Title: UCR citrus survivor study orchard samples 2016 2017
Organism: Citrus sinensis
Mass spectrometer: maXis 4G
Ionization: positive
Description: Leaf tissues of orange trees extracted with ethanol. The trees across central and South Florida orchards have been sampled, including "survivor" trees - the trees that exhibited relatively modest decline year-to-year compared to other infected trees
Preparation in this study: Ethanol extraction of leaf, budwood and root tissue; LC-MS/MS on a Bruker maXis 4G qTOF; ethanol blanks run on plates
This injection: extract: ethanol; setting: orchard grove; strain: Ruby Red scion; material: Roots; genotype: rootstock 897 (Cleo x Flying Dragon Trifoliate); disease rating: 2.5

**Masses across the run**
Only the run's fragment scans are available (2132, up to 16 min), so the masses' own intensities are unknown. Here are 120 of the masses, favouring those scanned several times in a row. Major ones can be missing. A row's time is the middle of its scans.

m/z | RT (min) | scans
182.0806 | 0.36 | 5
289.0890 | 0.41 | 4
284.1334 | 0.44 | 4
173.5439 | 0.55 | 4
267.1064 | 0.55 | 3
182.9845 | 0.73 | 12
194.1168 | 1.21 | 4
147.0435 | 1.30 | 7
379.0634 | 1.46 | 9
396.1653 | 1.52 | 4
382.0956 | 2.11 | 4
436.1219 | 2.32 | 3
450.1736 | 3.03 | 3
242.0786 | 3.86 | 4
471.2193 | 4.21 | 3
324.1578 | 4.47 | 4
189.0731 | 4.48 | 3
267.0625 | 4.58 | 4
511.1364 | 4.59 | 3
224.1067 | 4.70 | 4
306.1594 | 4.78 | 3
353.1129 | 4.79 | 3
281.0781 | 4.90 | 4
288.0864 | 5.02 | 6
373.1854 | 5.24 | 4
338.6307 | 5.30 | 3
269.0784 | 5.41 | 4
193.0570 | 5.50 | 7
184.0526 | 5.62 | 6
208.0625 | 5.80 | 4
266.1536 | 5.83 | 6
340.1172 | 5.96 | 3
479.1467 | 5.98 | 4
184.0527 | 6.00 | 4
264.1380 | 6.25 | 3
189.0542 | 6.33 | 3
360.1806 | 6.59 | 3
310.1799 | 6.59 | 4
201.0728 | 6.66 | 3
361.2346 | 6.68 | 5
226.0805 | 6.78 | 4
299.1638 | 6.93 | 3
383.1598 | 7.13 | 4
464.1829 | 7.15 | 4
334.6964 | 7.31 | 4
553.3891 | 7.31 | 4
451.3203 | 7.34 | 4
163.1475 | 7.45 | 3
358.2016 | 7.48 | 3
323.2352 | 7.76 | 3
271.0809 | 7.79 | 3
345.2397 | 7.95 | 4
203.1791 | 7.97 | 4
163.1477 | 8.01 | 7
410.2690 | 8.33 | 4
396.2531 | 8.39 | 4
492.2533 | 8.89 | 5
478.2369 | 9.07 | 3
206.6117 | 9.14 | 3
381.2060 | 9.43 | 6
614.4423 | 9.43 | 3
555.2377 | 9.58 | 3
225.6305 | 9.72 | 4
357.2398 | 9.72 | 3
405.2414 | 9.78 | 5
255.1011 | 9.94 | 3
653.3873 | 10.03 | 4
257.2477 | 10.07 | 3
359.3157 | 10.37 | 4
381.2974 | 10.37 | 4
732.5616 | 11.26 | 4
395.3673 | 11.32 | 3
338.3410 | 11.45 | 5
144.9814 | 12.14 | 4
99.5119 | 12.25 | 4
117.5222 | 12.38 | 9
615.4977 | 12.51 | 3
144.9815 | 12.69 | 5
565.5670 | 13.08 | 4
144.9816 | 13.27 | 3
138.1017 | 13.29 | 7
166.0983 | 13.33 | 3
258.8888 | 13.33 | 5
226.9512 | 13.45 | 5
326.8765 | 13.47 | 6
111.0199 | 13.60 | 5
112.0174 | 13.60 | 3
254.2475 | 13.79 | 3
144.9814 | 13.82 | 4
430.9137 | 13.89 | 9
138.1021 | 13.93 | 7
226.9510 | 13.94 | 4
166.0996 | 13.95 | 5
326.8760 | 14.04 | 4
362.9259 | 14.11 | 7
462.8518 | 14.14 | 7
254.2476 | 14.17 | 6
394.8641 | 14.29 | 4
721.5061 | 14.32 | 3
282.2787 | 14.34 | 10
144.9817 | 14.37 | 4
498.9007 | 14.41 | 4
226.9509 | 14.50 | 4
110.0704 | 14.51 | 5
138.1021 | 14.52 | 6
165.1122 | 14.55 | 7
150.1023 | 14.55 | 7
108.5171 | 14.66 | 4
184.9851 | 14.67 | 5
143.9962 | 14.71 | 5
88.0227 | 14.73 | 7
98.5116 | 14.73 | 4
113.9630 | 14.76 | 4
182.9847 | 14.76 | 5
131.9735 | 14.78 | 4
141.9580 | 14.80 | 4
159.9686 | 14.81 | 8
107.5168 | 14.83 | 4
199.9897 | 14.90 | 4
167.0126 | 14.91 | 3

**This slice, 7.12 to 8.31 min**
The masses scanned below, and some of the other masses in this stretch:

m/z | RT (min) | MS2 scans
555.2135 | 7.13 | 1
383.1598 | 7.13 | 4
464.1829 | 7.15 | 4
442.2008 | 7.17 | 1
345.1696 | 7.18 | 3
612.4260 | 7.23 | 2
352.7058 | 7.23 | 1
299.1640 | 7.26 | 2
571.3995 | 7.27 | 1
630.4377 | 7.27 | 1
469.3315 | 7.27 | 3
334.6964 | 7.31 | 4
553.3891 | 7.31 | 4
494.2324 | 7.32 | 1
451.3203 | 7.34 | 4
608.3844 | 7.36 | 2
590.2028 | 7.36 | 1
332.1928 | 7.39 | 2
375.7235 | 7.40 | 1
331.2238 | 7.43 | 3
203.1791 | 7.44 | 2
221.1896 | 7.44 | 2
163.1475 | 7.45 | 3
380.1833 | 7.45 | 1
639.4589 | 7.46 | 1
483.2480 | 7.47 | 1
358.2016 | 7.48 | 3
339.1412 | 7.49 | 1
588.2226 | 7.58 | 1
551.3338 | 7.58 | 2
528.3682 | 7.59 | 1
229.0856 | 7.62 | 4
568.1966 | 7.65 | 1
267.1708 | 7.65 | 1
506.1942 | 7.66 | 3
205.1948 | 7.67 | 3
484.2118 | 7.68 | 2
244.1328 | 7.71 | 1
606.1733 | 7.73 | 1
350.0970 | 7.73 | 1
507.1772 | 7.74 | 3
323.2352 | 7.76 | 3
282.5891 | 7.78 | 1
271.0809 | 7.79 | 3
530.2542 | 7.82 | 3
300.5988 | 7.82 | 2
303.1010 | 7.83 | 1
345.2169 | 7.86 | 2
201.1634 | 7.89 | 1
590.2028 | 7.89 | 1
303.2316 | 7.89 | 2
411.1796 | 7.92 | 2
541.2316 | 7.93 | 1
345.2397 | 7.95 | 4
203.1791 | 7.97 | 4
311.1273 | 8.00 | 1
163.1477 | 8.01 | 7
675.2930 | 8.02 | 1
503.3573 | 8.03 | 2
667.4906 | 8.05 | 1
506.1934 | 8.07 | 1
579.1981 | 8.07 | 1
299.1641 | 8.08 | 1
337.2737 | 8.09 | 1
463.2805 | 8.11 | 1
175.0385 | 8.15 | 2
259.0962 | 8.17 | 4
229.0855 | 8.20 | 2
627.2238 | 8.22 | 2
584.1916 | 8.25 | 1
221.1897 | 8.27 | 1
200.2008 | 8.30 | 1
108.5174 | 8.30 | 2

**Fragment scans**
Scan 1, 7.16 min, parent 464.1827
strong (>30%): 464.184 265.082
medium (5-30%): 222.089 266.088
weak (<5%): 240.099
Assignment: Ranked ion formulas (unconfirmed): C25H26N3O6+, score 0.11.

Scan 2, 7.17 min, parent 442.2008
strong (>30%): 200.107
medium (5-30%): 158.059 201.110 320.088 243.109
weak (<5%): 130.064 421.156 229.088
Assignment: Best ion formula, uncertain: C28H28NO4+.
Peaks:
- 320.088: C19H14NO4+
- 200.107: C13H14NO+
- 158.059: C10H8NO+
- 130.064: C9H8N+

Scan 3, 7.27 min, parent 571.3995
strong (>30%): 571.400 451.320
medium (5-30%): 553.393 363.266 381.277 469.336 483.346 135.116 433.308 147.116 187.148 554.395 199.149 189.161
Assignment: The ion is C35H55O6+.
Peaks:
- 571.400: C35H55O6+ (precursor)
- 483.346: C31H47O4+
- 451.320: C30H43O3+
- 381.277: C26H37O2+
- 363.266: C26H35O+
- 199.149: C15H19+
- 187.148: C14H19+
- 147.116: C11H15+
- 135.116: C10H15+

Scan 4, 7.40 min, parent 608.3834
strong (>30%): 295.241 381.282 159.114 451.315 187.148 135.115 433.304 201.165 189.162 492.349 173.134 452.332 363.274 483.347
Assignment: Unassigned.

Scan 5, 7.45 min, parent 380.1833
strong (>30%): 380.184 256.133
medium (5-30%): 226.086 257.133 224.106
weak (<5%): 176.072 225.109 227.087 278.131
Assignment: C21H27NNaO4+; most likely C21H27NO4 as [M+Na]+. No structure assigned. Likely class: Quinolines and derivatives.
Peaks:
- 380.184: C21H27NNaO4+ (precursor)
- 257.133: C20H17+
- 256.133: C16H18NO2+
- 226.086: C14H12NO2+
- 224.106: C15H14NO+

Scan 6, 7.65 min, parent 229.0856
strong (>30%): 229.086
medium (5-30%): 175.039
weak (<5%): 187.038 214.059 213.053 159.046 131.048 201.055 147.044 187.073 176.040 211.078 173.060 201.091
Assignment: The ion is C14H13O3+.
Peaks:
- 229.086: C14H13O3+ (precursor)
- 213.053: C13H9O3+
- 201.091: C13H13O2+
- 201.055: C12H9O3+
- 187.073: C12H11O2+
- 187.038: C11H7O3+
- 175.039: C10H7O3+
- 173.060: C11H9O2+
- 147.044: C9H7O2+
- 131.048: C9H7O+

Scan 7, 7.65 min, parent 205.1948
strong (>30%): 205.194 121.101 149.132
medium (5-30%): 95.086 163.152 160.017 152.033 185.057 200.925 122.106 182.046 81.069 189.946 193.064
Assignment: The ion is C15H25+.
Peaks:
- 205.194: C15H25+ (precursor)
- 149.132: C11H17+
- 121.101: C9H13+
- 95.086: C7H11+
- 81.069: C6H9+

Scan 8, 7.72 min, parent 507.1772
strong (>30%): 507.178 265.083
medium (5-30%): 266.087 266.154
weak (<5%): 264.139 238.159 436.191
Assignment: Best ion formula, uncertain: C30H28NaO6+.

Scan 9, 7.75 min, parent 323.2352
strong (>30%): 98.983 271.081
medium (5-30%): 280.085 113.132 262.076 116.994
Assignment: [M+H]+ of C16H35O4P; best candidate, uncertain: Bis(2-ethylhexyl) phosphate, CCCCC(CC)COP(=O)(O)OCC(CC)CCCC. Likely class: Organic phosphoric acids and derivatives.
Ranked candidates for C16H35O4P [M+H]+:
- Bis(2-ethylhexyl) phosphate, CCCCC(CC)COP(=O)(O)OCC(CC)CCCC, p=0.59
- other, p=0.41
Peaks:
- 113.132: C8H17+
- 98.983: H4O4P+

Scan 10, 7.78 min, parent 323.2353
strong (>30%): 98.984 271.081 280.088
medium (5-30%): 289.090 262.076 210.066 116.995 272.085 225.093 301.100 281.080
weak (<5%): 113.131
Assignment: [M+H]+ of C16H35O4P; best candidate, uncertain: Bis(2-ethylhexyl) phosphate, CCCCC(CC)COP(=O)(O)OCC(CC)CCCC. Some main peaks are unassigned, so the spectrum may be mixed.

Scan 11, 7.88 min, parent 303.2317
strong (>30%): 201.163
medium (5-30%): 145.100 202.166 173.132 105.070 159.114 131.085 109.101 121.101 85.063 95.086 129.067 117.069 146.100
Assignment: The ion is C20H31O2+. Likely class: Prenol lipids.
Peaks:
- 201.163: C15H21+
- 173.132: C13H17+
- 145.100: C11H13+
- 131.085: C10H11+
- 121.101: C9H13+
- 117.069: C9H9+
- 109.101: C8H13+
- 105.070: C8H9+
- 95.086: C7H11+
- 85.063: C5H9O+

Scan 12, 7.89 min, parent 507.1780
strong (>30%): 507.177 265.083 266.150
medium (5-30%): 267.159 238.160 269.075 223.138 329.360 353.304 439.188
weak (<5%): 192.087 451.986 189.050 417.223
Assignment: Best ion formula, uncertain: C30H28NaO6+. This scan alone may not settle the call.

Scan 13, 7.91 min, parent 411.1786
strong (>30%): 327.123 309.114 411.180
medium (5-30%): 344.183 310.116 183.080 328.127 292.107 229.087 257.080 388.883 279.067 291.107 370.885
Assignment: The ion is C24H27O6+. This scan alone may not settle the call.

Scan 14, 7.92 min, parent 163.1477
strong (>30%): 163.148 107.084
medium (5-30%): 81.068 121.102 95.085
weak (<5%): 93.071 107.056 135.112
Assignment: Best ion formula, uncertain: C12H19+. This scan alone may not settle the call.
Peaks:
- 163.148: C12H19+ (precursor)
- 107.084: C8H11+
- 95.085: C7H11+

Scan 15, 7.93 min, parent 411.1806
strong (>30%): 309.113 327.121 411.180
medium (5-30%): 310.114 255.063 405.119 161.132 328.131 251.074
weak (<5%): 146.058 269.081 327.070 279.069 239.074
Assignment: Best ion formula, uncertain: C24H27O6+.
Ranked candidates for C24H26O6 [M+H]+:
- egonol-2'''-methyl butanoate, CCC(C)C(=O)OCCCc1cc(OC)c2oc(-c3ccc4c(c3)OCO4)cc2c1, p=0.07
- CCC(C)C(=O)OCCCc1cc(OC)c2c(c1)C1OC21c1ccc2c(c1)OCO2, p=0.05
- COc1cc(CCCOC2CCCCO2)cc2cc(-c3ccc4c(c3)OCO4)oc12, p=0.04
- other, p=0.84
Peaks:
- 411.180: C24H27O6+ (precursor)
- 327.121: C19H19O5+
- 309.113: C19H17O4+
- 269.081: C16H13O4+
- 255.063: C15H11O4+
- 161.132: C12H17+

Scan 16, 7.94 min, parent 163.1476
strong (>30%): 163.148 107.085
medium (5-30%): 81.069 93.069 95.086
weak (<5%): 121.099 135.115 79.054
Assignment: The ion is C12H19+.
Peaks:
- 163.148: C12H19+ (precursor)
- 135.115: C10H15+
- 121.099: C9H13+
- 107.085: C8H11+
- 95.086: C7H11+
- 93.069: C7H9+
- 81.069: C6H9+
- 79.054: C6H7+

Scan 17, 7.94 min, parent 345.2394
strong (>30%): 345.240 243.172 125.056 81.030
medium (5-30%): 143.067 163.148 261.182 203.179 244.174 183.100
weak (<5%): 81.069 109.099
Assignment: C20H34NaO3+; most likely C20H34O3 as [M+Na]+. No structure assigned.
Ranked candidates for C20H34O3 [M+Na]+:
- CC(C)CC(=O)OC1CC2(C)OC(C)(C)C1CC1C(C)CCC12, p=0.11
- CC1=CCC2(C)CCC(O)(C(C)C)C2C(OC(=O)CC(C)C)C1, p=0.05
- CCC(C)C(=O)OC(C)(C)C12CC3CC(C1)C(C(C)(C)O)(C3)C2, p=0.04
- other, p=0.80
Peaks:
- 345.240: C20H34NaO3+ (precursor)
- 203.179: C15H23+
- 163.148: C12H19+
- 143.067: C5H12NaO3+
- 125.056: C5H10NaO2+
- 81.069: C6H9+
- 81.030: C3H6NaO+

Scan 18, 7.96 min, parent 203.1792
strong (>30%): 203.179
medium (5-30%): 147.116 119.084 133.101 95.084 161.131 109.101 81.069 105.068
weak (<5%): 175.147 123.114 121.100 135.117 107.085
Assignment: The ion is C15H23+.
Peaks:
- 203.179: C15H23+ (precursor)
- 175.147: C13H19+
- 161.131: C12H17+
- 147.116: C11H15+
- 135.117: C10H15+
- 133.101: C10H13+
- 121.100: C9H13+
- 119.084: C9H11+
- 109.101: C8H13+
- 107.085: C8H11+
- 105.068: C8H9+
- 81.069: C6H9+

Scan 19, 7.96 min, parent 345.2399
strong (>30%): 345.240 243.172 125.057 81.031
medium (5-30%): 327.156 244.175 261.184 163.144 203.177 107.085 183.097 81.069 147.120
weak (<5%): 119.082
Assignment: C20H34NaO3+; most likely C20H34O3 as [M+Na]+. No structure assigned.
Ranked candidates for C20H34O3 [M+Na]+:
- CC(C)CC(=O)OC1CC2(C)OC(C)(C)C1CC1C(C)CCC12, p=0.11
- CC1=CCC2(C)CCC(O)(C(C)C)C2C(OC(=O)CC(C)C)C1, p=0.05
- CCC(C)C(=O)OC(C)(C)C12CC3CC(C1)C(C(C)(C)O)(C3)C2, p=0.04
- other, p=0.80
Peaks:
- 345.240: C20H34NaO3+ (precursor)
- 261.184: C17H25O2+
- 183.097: C8H16NaO3+
- 125.057: C5H10NaO2+
- 107.085: C8H11+
- 81.069: C6H9+
- 81.031: C3H6NaO+

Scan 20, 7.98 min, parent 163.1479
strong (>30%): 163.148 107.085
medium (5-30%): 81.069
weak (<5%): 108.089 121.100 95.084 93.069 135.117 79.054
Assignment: The ion is C12H19+.
Peaks:
- 163.148: C12H19+ (precursor)
- 135.117: C10H15+
- 121.100: C9H13+
- 107.085: C8H11+
- 95.084: C7H11+
- 93.069: C7H9+
- 81.069: C6H9+
- 79.054: C6H7+

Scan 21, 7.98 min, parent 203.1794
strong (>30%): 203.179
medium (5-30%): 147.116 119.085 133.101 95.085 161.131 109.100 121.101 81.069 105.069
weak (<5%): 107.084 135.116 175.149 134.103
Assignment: The ion is C15H23+.
Peaks:
- 203.179: C15H23+ (precursor)
- 175.149: C13H19+
- 161.131: C12H17+
- 147.116: C11H15+
- 135.116: C10H15+
- 133.101: C10H13+
- 121.101: C9H13+
- 119.085: C9H11+
- 109.100: C8H13+
- 107.084: C8H11+
- 105.069: C8H9+
- 95.085: C7H11+
- 81.069: C6H9+

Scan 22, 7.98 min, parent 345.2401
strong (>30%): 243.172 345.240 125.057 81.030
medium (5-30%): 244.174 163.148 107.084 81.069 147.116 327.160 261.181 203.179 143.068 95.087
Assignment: C20H34NaO3+; most likely C20H34O3 as [M+Na]+. No structure assigned.
Ranked candidates for C20H34O3 [M+Na]+:
- CC(C)CC(=O)OC1CC2(C)OC(C)(C)C1CC1C(C)CCC12, p=0.11
- CC1=CCC2(C)CCC(O)(C(C)C)C2C(OC(=O)CC(C)C)C1, p=0.05
- CCC(C)C(=O)OC(C)(C)C12CC3CC(C1)C(C(C)(C)O)(C3)C2, p=0.04
- other, p=0.80
Peaks:
- 345.240: C20H34NaO3+ (precursor)
- 203.179: C15H23+
- 163.148: C12H19+
- 147.116: C11H15+
- 143.068: C5H12NaO3+
- 125.057: C5H10NaO2+
- 81.069: C6H9+
- 81.030: C3H6NaO+

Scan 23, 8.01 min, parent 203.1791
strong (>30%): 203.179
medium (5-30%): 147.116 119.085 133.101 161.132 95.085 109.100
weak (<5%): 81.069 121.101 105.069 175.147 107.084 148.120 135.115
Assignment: The ion is C15H23+.
Peaks:
- 203.179: C15H23+ (precursor)
- 175.147: C13H19+
- 161.132: C12H17+
- 147.116: C11H15+
- 135.115: C10H15+
- 133.101: C10H13+
- 121.101: C9H13+
- 119.085: C9H11+
- 109.100: C8H13+
- 107.084: C8H11+
- 105.069: C8H9+
- 95.085: C7H11+
- 81.069: C6H9+

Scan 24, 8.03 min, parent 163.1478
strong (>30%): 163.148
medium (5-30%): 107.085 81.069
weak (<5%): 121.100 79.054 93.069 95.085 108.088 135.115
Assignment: The ion is C12H19+.
Peaks:
- 163.148: C12H19+ (precursor)
- 135.115: C10H15+
- 121.100: C9H13+
- 107.085: C8H11+
- 95.085: C7H11+
- 93.069: C7H9+
- 81.069: C6H9+
- 79.054: C6H7+

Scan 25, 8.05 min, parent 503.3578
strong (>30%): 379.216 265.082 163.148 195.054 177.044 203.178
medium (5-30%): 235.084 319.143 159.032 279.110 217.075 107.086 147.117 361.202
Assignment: Small ions: 163.148 C12H19+, 107.086 C8H11+.

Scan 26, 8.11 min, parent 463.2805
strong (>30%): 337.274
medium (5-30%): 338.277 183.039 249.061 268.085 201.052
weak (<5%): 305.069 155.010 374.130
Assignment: C23H44O7P+; most likely C23H43O7P as [M+H]+. No structure assigned.
Ranked candidates for C23H43O7P [M+H]+:
- CCCCCC=CCC=CCCCCCCCC(=O)OCC(O)COP(=O)(O)OCC, p=0.50
- CCCCCC=CCC=CCCCCCCCC(=O)OCC(O)COP(=O)(OC)OC (in silico), p=0.04
- CCCCCC=CCC=CCCCCCCCC(=O)OC(CO)COP(=O)(O)OCC (in silico), p=0.03
- other, p=0.43
Peaks:
- 337.274: C21H37O3+
- 201.052: C5H14O6P+
- 183.039: C5H12O5P+
- 155.010: C3H8O5P+

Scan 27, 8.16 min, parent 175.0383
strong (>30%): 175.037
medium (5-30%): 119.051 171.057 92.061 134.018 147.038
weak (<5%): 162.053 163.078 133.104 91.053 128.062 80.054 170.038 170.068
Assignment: The ion is C10H7O3+. This scan alone may not settle the call.

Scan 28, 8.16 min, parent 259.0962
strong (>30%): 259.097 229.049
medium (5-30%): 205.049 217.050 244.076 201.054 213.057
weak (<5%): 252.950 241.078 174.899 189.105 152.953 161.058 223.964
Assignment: C15H15O4+; most likely C15H14O4 as [M+H]+. No structure assigned.
Ranked candidates for C15H14O4 [M+H]+:
- Ptaeroxylin, CC1=CCc2c(cc3oc(C)cc(=O)c3c2O)OC1, p=0.18
- other, p=0.82
Peaks:
- 259.097: C15H15O4+ (precursor)
- 229.049: C13H9O4+
- 217.050: C12H9O4+
- 205.049: C11H9O4+
- 201.054: C12H9O3+
- 161.058: C10H9O2+

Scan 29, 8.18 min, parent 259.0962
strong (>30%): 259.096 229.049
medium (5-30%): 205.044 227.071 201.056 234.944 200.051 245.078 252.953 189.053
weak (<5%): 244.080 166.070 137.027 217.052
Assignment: The ion is C15H15O4+. Likely class: Coumarins and derivatives.
Ranked candidates for C15H14O4 [M+H]+:
- 5-Methoxyseselin, COc1cc2c(c3oc(=O)ccc13)C=CC(C)(C)O2, p=0.10
- 4-methoxy-8,8-dimethylpyrano[2,3-f]chromen-2-one, COc1cc(=O)oc2c3c(ccc12)OC(C)(C)C=C3, p=0.07
- Xanthoxyletin, COc1c2c(cc3oc(=O)ccc13)OC(C)(C)C=C2, p=0.06
- Alloxanthoxyletin, COc1cc2oc(=O)ccc2c2c1C=CC(C)(C)O2, p=0.03
- Luvangetin, COc1c2c(cc3ccc(=O)oc13)C=CC(C)(C)O2, p=0.03
- other, p=0.71
Peaks:
- 259.096: C15H15O4+ (precursor)
- 245.078: C14H13O4+
- 229.049: C13H9O4+
- 227.071: C14H11O3+
- 189.053: C11H9O3+

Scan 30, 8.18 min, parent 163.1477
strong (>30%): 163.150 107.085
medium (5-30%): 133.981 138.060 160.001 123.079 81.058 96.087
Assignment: Mass differences fit C4H8 to 107.085. Small ions: 107.085 C8H11+.

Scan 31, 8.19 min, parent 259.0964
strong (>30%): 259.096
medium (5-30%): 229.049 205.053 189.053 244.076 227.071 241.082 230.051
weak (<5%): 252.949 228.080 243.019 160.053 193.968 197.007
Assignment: The ion is C15H15O4+.

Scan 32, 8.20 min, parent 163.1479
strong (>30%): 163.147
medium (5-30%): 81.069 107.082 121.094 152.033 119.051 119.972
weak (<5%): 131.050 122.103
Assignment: Best ion formula, uncertain: C12H19+.

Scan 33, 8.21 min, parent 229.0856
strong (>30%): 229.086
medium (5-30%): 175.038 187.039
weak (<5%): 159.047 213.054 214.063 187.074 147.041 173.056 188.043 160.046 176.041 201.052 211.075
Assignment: C14H13O3+; most likely C14H12O3 as [M+H]+. No structure assigned.
Ranked candidates for C14H12O3 [M+H]+:
- Seselin, CC1(C)C=Cc2c(ccc3ccc(=O)oc23)O1, p=0.19
- Xanthyletin, CC1(C)C=Cc2cc3ccc(=O)oc3cc2O1, p=0.11
- other, p=0.70
Peaks:
- 229.086: C14H13O3+ (precursor)
- 213.054: C13H9O3+
- 211.075: C14H11O2+
- 187.074: C12H11O2+
- 187.039: C11H7O3+
- 175.038: C10H7O3+

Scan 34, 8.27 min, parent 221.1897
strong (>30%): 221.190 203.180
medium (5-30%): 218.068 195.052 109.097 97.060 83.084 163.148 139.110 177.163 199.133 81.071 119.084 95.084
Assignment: The ion is C15H25O+.
Peaks:
- 221.190: C15H25O+ (precursor)
- 203.180: C15H23+
- 177.163: C13H21+
- 163.148: C12H19+
- 139.110: C9H15O+
- 119.084: C9H11+
- 95.084: C7H11+
- 83.084: C6H11+
- 81.071: C6H9+

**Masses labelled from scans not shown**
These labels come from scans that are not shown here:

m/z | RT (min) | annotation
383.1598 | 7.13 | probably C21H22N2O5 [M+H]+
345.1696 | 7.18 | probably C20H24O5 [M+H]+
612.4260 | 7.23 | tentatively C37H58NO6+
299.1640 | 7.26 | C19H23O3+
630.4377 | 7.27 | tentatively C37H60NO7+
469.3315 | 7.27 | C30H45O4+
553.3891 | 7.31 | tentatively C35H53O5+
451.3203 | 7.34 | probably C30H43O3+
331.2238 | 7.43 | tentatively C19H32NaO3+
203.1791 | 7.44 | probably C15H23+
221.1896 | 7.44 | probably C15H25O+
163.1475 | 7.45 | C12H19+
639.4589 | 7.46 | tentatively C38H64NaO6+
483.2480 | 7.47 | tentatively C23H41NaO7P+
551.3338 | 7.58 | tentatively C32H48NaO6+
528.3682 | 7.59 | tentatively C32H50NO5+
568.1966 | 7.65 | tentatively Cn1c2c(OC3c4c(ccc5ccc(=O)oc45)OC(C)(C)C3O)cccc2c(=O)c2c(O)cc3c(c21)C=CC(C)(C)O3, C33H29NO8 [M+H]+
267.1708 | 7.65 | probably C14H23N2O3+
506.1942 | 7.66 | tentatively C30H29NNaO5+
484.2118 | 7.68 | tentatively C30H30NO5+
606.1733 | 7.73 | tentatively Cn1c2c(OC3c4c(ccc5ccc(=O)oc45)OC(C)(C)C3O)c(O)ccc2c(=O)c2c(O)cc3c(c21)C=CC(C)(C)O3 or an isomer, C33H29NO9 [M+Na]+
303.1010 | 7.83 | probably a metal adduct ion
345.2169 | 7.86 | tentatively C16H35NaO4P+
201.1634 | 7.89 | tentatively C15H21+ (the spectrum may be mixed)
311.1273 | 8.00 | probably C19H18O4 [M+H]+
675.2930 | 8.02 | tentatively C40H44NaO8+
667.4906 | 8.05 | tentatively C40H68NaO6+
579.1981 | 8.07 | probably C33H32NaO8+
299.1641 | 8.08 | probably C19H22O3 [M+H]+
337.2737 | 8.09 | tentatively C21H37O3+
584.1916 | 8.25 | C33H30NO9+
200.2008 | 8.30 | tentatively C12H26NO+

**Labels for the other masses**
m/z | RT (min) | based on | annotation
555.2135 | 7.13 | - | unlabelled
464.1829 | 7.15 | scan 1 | unlabelled
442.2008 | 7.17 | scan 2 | tentatively C28H28NO4+
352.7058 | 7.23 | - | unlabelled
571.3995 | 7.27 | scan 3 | C35H55O6+
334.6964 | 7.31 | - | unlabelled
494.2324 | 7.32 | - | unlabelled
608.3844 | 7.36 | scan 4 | unlabelled
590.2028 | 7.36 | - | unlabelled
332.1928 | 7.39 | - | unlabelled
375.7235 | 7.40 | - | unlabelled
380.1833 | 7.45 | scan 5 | probably C21H27NO4 [M+Na]+
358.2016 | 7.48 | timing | probably [M+H]+ of the molecule that gives 380.1833 (C21H27NO4)
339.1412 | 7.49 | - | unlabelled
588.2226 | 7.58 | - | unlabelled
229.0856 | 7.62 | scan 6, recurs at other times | C14H13O3+ (perhaps background, or a peak's tail)
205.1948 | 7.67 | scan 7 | C15H25+
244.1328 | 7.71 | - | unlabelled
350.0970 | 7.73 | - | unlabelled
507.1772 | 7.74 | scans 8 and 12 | tentatively C30H28NaO6+
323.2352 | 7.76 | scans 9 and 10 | tentatively Bis(2-ethylhexyl) phosphate, C16H35O4P [M+H]+, usually a lab contaminant
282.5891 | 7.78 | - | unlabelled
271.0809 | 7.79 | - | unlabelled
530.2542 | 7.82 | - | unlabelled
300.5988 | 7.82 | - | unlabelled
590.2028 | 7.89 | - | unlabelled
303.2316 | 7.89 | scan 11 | C20H31O2+
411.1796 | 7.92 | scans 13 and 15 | probably C24H27O6+
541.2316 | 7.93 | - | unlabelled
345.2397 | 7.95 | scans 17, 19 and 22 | probably C20H34O3 [M+Na]+
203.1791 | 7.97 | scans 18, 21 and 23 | C15H23+
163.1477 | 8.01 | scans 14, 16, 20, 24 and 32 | tentatively C12H19+
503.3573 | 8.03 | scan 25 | unlabelled
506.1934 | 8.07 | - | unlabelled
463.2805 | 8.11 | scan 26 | probably C23H43O7P [M+H]+
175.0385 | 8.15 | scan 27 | probably C10H7O3+
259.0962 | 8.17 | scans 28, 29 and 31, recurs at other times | probably C15H14O4 [M+H]+ (perhaps background, or a peak's tail)
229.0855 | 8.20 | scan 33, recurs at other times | probably C14H12O3 [M+H]+ (perhaps background, or a peak's tail)
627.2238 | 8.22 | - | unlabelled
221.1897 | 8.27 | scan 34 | C15H25O+
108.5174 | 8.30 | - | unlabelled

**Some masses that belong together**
- At 7.45 min, 2 masses probably come from one molecule, C21H27NO4: 380.1833 [M+Na]+ and 358.2016 [M+H]+.